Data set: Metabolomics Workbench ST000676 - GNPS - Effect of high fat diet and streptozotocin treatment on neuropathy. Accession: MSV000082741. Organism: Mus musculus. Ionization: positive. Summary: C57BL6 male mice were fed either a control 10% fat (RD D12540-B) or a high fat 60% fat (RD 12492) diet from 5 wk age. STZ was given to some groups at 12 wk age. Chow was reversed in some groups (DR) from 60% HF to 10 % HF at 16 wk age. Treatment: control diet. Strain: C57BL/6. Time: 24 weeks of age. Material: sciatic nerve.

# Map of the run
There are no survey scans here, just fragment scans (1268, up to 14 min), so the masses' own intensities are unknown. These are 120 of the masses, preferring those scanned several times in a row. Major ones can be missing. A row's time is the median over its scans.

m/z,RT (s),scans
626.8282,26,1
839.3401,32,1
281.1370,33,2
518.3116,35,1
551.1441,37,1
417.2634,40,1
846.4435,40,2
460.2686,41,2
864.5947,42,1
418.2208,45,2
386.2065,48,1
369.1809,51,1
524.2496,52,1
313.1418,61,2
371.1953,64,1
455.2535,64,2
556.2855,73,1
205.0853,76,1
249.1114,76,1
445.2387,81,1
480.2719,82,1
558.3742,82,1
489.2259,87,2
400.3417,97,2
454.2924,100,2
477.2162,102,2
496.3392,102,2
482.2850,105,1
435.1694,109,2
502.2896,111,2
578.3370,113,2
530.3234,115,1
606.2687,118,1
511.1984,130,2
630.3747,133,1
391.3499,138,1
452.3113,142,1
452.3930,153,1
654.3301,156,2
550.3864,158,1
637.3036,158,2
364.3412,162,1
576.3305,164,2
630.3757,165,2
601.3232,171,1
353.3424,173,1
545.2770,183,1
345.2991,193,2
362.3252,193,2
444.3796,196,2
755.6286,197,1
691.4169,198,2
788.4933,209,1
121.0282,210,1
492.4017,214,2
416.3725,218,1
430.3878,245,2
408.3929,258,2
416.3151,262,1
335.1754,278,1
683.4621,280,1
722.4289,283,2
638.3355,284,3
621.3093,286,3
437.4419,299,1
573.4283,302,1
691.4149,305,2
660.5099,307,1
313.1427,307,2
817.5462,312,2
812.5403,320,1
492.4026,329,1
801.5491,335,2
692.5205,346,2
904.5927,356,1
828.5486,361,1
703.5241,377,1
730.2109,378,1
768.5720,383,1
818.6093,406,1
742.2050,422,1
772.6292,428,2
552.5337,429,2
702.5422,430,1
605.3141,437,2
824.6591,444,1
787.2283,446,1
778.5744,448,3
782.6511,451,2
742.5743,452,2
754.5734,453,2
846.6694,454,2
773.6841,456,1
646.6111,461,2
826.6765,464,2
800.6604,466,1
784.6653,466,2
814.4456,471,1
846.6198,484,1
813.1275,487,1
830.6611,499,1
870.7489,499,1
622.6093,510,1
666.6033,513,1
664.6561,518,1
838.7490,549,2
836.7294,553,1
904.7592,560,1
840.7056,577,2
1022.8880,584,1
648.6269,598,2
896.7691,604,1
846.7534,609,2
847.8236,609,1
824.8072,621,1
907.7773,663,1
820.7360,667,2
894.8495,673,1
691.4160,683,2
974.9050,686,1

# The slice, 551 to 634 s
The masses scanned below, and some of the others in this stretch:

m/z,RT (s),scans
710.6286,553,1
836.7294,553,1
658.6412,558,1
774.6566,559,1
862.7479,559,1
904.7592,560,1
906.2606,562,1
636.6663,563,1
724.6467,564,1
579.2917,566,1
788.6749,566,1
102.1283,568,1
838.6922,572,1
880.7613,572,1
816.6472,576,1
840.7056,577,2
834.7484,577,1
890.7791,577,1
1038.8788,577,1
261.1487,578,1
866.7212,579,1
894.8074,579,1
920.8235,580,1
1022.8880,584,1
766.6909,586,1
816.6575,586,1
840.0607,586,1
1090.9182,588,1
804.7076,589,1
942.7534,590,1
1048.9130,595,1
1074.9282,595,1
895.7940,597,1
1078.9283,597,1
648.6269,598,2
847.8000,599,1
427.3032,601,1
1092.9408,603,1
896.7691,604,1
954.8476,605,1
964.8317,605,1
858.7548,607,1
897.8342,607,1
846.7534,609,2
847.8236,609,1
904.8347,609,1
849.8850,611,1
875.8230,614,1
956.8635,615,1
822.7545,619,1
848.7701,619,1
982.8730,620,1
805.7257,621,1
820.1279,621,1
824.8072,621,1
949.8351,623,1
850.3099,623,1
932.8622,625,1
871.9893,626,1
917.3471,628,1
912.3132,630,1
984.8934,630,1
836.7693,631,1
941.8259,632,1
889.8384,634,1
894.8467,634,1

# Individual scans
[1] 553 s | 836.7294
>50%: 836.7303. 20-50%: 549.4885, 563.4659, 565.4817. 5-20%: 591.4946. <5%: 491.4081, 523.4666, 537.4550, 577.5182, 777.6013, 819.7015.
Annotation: C51H98NO7+; most likely C51H94O7 as [M+NH4]+. No structure assigned. (p = 0.97). Class: Glycerolipids.
Annotated peaks: 491.4081 C31H55O4+; 549.4885 C35H65O4+; 563.4659 C35H63O5+; 565.4817 C35H65O5+; 577.5182 C37H69O4+; 591.4946 C37H67O5+; 819.7015 C51H95O7+ (NH3 lost); 836.7303 C51H98NO7+ precursor

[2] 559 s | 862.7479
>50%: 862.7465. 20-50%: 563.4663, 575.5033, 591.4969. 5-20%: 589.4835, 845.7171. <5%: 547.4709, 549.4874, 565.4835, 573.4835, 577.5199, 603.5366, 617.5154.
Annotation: C53H100NO7+; most likely C53H96O7 as [M+NH4]+. No structure assigned. (p = 0.98).
Annotated peaks: 547.4709 C35H63O4+; 549.4874 C35H65O4+; 563.4663 C35H63O5+; 565.4835 C35H65O5+; 575.5033 C37H67O4+; 577.5199 C37H69O4+; 589.4835 C37H65O5+; 591.4969 C37H67O5+; 603.5366 C39H71O4+; 617.5154 C39H69O5+; 845.7171 C53H97O7+ (NH3 lost); 862.7465 C53H100NO7+ precursor

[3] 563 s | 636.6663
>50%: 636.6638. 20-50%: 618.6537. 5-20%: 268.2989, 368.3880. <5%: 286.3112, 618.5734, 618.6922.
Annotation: [M+H]+ of C42H85NO2; a weak lead is N-[(2S,3R)-3-hydroxyoctadecan-2-yl]tetracosanamide, CCCCCCCCCCCCCCCCCCCCCCCC(=O)NC(C)C(O)CCCCCCCCCCCCCCC or something close to it. (p = 0.53).
Annotated peaks: 268.2989 C18H38N+; 286.3112 C18H40NO+; 368.3880 C24H50NO+; 618.6537 C42H84NO+ (H2O lost); 636.6638 C42H86NO2+ precursor

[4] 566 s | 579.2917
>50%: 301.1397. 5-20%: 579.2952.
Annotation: Best ion formula, uncertain: C32H44NaO8+. (p = 0.82).
Annotated peaks: 301.1397 C16H22NaO4+; 579.2952 C32H44NaO8+ precursor

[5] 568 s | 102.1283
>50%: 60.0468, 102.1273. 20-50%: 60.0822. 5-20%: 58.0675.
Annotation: Best ion formula, uncertain: C6H16N+.

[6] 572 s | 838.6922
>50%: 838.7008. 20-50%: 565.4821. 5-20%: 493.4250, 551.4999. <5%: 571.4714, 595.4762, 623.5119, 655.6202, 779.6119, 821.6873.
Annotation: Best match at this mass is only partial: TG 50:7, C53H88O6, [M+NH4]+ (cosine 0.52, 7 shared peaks). No formula scored well.

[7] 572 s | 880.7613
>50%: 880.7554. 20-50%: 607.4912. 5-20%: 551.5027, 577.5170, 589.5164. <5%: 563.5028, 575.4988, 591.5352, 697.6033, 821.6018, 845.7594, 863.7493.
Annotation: Best ion formula, uncertain: C53H102NO8+.
Annotated peaks: 551.5027 C35H67O4+; 563.5028 C36H67O4+; 577.5170 C37H69O4+; 589.5164 C38H69O4+; 591.5352 C38H71O4+; 607.4912 C37H67O6+; 880.7554 C53H102NO8+ precursor

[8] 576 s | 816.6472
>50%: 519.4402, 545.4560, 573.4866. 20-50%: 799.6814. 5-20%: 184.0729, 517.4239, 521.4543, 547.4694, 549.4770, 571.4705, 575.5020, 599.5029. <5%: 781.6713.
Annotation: Best ion formula, uncertain: C46H91NO8P+. This spectrum alone may not be enough to confirm it. (p = 0.61).
Annotated peaks: 184.0729 C5H15NO4P+; 519.4402 C33H59O4+; 521.4543 C33H61O4+; 547.4694 C35H63O4+; 575.5020 C37H67O4+

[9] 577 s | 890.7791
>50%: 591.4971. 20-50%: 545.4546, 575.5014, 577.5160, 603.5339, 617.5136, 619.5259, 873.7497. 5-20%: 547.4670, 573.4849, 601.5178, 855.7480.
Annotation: Best ion formula, uncertain: C55H104NO7+.
Annotated peaks: 545.4546 C35H61O4+; 573.4849 C37H65O4+; 575.5014 C37H67O4+; 577.5160 C37H69O4+; 591.4971 C37H67O5+; 601.5178 C39H69O4+; 603.5339 C39H71O4+; 617.5136 C39H69O5+; 619.5259 C39H71O5+; 873.7497 C55H101O7+ (NH3 lost)

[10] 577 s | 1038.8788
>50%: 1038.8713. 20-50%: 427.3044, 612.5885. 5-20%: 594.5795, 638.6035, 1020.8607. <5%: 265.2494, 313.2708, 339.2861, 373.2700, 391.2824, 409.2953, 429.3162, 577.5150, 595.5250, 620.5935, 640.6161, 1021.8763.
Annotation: C62H118NO10+; most likely C62H117NO10 as [M+H]+. No structure assigned. (p = 0.82) Class: Sphingolipids. The selected precursor is its M+2 isotope peak.

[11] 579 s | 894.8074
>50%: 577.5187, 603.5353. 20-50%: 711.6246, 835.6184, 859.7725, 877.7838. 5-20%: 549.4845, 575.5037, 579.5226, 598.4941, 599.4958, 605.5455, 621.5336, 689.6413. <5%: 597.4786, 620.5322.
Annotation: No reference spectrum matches. No formula scored well. Losses from the precursor: NH3 to 877.7838, H2O + NH3 to 859.7725.

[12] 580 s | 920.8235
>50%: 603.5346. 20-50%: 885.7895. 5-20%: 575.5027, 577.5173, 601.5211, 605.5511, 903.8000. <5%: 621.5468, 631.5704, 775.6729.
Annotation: Best ion formula, uncertain: C57H110NO7+.
Annotated peaks: 575.5027 C37H67O4+; 577.5173 C37H69O4+; 603.5346 C39H71O4+; 605.5511 C39H73O4+; 621.5468 C39H73O5+; 885.7895 C57H105O6+ (H2O + NH3 lost); 903.8000 C57H107O7+ (NH3 lost)

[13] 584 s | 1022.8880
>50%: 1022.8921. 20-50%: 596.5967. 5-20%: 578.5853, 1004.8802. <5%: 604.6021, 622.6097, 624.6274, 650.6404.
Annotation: A weak lead: HexCer 56:2;O3, C62H119NO9, [M+H]+. (p = 0.54).
Annotated peaks: 578.5853 C38H76NO2+; 596.5967 C38H78NO3+; 604.6021 C40H78NO2+; 622.6097 C40H80NO3+; 624.6274 C40H82NO3+; 650.6404 C42H84NO3+; 1004.8802 C62H118NO8+ (H2O lost); 1022.8921 C62H120NO9+ precursor

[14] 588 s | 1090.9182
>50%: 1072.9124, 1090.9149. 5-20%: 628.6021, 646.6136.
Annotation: [M+H]+ of C66H123NO10; a weak lead is CCCCCCC=CCCCCCCCCCC(=O)OC1C(OCC(NC(=O)C(O)CCCCCCCCCCCCCCC=CCCCCCCCC)C(O)C=CCCCCCCCCCCC)OC(CO)C(O)C1O or something close to it. (p = 0.53).
Annotated peaks: 628.6021 C42H78NO2+; 646.6136 C42H80NO3+; 1072.9124 C66H122NO9+ (H2O lost); 1090.9149 C66H124NO10+ precursor

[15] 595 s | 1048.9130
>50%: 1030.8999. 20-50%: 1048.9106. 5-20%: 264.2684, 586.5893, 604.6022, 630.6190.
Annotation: Best ion formula, uncertain: C64H122NO9+. (p = 0.89).
Annotated peaks: 264.2684 C18H34N+; 586.5893 C40H76NO+; 604.6022 C40H78NO2+; 630.6190 C42H80NO2+; 1030.8999 C64H120NO8+ (H2O lost); 1048.9106 C64H122NO9+ precursor

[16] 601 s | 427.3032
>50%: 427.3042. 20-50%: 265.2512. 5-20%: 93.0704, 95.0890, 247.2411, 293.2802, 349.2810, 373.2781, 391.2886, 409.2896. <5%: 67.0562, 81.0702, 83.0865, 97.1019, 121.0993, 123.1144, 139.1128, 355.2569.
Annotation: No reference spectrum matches. No formula scored well. Losses from the precursor: C6H10O5 to 265.2512, C6H12O6 to 247.2411. Low-mass fragments fit 97.1019 C7H13+, 93.0704 C7H9+, 81.0702 C6H9+.

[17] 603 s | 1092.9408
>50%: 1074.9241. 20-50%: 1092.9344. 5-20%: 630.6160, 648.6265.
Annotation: C66H126NO10+; most likely C66H125NO10 as [M+H]+. No structure assigned. (p = 0.99).
Annotated peaks: 630.6160 C42H80NO2+; 648.6265 C42H82NO3+; 1074.9241 C66H124NO9+ (H2O lost); 1092.9344 C66H126NO10+ precursor
Possible structures for C66H125NO10 [M+H]+ (probability): CCCCCCC=CCCCCCCCCCC(=O)OC1C(OCC(NC(=O)C(O)CCCCCCCCCCCCCCCCCCCCCC)C(O)C=CCCCCCCCCCCCCC)OC(CO)C(O)C1O: 15%; other: 85%

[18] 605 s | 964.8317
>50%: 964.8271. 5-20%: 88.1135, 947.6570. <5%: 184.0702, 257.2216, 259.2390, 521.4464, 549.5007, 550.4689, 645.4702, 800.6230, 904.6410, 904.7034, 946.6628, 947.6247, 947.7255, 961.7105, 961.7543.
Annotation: Best ion formula, uncertain: C62H110NO6+.

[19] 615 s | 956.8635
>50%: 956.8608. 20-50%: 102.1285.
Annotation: Best ion formula, uncertain: C61H114NO6+. (p = 0.73)

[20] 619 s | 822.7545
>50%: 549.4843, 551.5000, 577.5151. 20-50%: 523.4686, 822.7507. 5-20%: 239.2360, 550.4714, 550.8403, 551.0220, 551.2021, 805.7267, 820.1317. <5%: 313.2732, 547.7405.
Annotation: triacylglycerol; TG 48:1; C51H96O6; [M+NH4]+.
Annotated peaks: 239.2360 C16H31O+; 313.2732 C19H37O3+; 523.4686 C33H63O4+; 549.4843 C35H65O4+; 551.5000 C35H67O4+; 577.5151 C37H69O4+; 805.7267 C51H97O6+ (NH3 lost); 822.7507 C51H100NO6+ precursor

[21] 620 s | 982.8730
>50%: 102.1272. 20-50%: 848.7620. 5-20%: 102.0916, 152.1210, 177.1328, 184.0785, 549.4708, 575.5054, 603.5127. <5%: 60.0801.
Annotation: Best ion formula, uncertain: C63H116NO6+. (p = 0.79).
Annotated peaks: 575.5054 C37H67O4+; 848.7620 C57H100O4+•

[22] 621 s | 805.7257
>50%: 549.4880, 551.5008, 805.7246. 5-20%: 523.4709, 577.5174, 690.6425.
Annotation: Appears at about the same time as scan 20, and the two masses fit one molecule, C51H96O6, as [M+NH4]+ there and [M+H]+ here. So this ion is probably C51H97O6+.
Annotated peaks: 523.4709 C33H63O4+; 549.4880 C35H65O4+; 551.5008 C35H67O4+; 577.5174 C37H69O4+; 805.7246 C51H97O6+ precursor

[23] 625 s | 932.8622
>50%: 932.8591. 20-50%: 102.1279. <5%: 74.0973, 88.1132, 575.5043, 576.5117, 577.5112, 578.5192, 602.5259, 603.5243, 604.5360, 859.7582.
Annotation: Best ion formula, uncertain: C59H114NO6+. (p = 0.80).
Annotated peaks: 575.5043 C37H67O4+; 932.8591 C59H114NO6+ precursor

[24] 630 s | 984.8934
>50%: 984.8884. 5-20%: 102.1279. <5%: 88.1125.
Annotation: Best ion formula, uncertain: C63H118NO6+. (p = 0.85) Class: Glycerolipids. This scan alone may not settle the call.

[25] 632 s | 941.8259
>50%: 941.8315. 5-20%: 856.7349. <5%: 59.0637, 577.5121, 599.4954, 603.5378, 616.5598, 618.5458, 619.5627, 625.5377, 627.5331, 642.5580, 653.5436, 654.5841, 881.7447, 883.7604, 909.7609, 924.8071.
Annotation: Best ion formula, uncertain: C59H109N2O6+. Another ion of the same compound would help confirm this. (p = 0.84).
Annotated peaks: 577.5121 C32H69N2O6+; 599.4954 C34H67N2O6+; 618.5458 C39H72NO4+; 625.5377 C38H73O6+; 642.5580 C42H74O4+•; 653.5436 C38H73N2O6+; 654.5841 C43H76NO3+; 856.7349 C54H98NO6+ (C5H11N lost); 881.7447 C56H99NO6+•; 883.7604 C56H101NO6+•; 941.8315 C59H109N2O6+ precursor

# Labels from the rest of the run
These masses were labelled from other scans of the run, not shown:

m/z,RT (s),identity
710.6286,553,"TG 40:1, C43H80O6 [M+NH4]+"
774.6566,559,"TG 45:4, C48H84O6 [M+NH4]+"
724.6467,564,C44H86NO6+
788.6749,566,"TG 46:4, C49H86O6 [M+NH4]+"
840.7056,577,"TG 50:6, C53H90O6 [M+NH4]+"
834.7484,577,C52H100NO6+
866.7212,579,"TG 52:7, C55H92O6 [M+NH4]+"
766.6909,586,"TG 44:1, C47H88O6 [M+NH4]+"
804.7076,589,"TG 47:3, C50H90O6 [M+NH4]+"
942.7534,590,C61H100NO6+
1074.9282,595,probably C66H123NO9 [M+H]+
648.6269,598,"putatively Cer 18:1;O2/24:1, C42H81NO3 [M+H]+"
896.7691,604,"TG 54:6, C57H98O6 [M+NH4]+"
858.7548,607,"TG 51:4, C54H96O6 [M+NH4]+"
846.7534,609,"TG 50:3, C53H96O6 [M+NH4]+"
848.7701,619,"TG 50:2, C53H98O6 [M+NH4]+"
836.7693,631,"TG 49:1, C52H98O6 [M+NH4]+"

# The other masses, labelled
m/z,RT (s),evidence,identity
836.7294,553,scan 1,probably C51H94O7 [M+NH4]+
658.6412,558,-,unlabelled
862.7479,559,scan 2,probably C53H96O7 [M+NH4]+
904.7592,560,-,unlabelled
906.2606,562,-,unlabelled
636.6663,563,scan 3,"tentatively N-[(2S,3R)-3-hydroxyoctadecan-2-yl]tetracosanamide or an isomer, C42H85NO2 [M+H]+"
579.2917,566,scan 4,tentatively C32H44NaO8+
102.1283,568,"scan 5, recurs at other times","tentatively C6H16N+ (perhaps background, or a peak's tail)"
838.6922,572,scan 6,unlabelled
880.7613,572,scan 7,tentatively C53H102NO8+
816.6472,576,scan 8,tentatively C46H91NO8P+
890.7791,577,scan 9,tentatively C55H104NO7+
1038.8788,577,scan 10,perhaps an isotope peak of C62H118NO10+
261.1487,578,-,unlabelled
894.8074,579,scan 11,unlabelled
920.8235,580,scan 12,tentatively C57H110NO7+
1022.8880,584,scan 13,"tentatively HexCer 56:2;O3, C62H119NO9 [M+H]+"
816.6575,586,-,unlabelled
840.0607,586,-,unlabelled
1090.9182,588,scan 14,"tentatively CCCCCCC=CCCCCCCCCCC(=O)OC1C(OCC(NC(=O)C(O)CCCCCCCCCCCCCCC=CCCCCCCCC)C(O)C=CCCCCCCCCCCC)OC(CO)C(O)C1O or an isomer, C66H123NO10 [M+H]+"
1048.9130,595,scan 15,tentatively C64H122NO9+
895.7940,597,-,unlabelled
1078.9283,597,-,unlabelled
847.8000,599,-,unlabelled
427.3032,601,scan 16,unlabelled
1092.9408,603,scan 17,probably C66H125NO10 [M+H]+
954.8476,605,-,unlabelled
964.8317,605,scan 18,tentatively C62H110NO6+
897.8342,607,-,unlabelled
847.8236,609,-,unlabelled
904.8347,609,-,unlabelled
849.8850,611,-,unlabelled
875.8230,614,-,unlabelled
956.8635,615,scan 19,tentatively C61H114NO6+
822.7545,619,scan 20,"TG 48:1, C51H96O6 [M+NH4]+"
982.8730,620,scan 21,tentatively C63H116NO6+
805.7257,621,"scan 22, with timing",probably [M+H]+ of the molecule that gives 822.7545 (TG 48:1)
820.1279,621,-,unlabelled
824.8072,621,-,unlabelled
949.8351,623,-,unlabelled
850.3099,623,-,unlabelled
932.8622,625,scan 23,tentatively C59H114NO6+
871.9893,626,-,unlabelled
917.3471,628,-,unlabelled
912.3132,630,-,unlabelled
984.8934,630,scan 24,tentatively C63H118NO6+
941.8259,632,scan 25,tentatively C59H109N2O6+
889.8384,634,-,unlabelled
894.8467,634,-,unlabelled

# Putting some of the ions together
- At 619 s, 2 masses probably come from one molecule, TG 48:1 (C51H96O6): 822.7545 [M+NH4]+ and 805.7257 [M+H]+.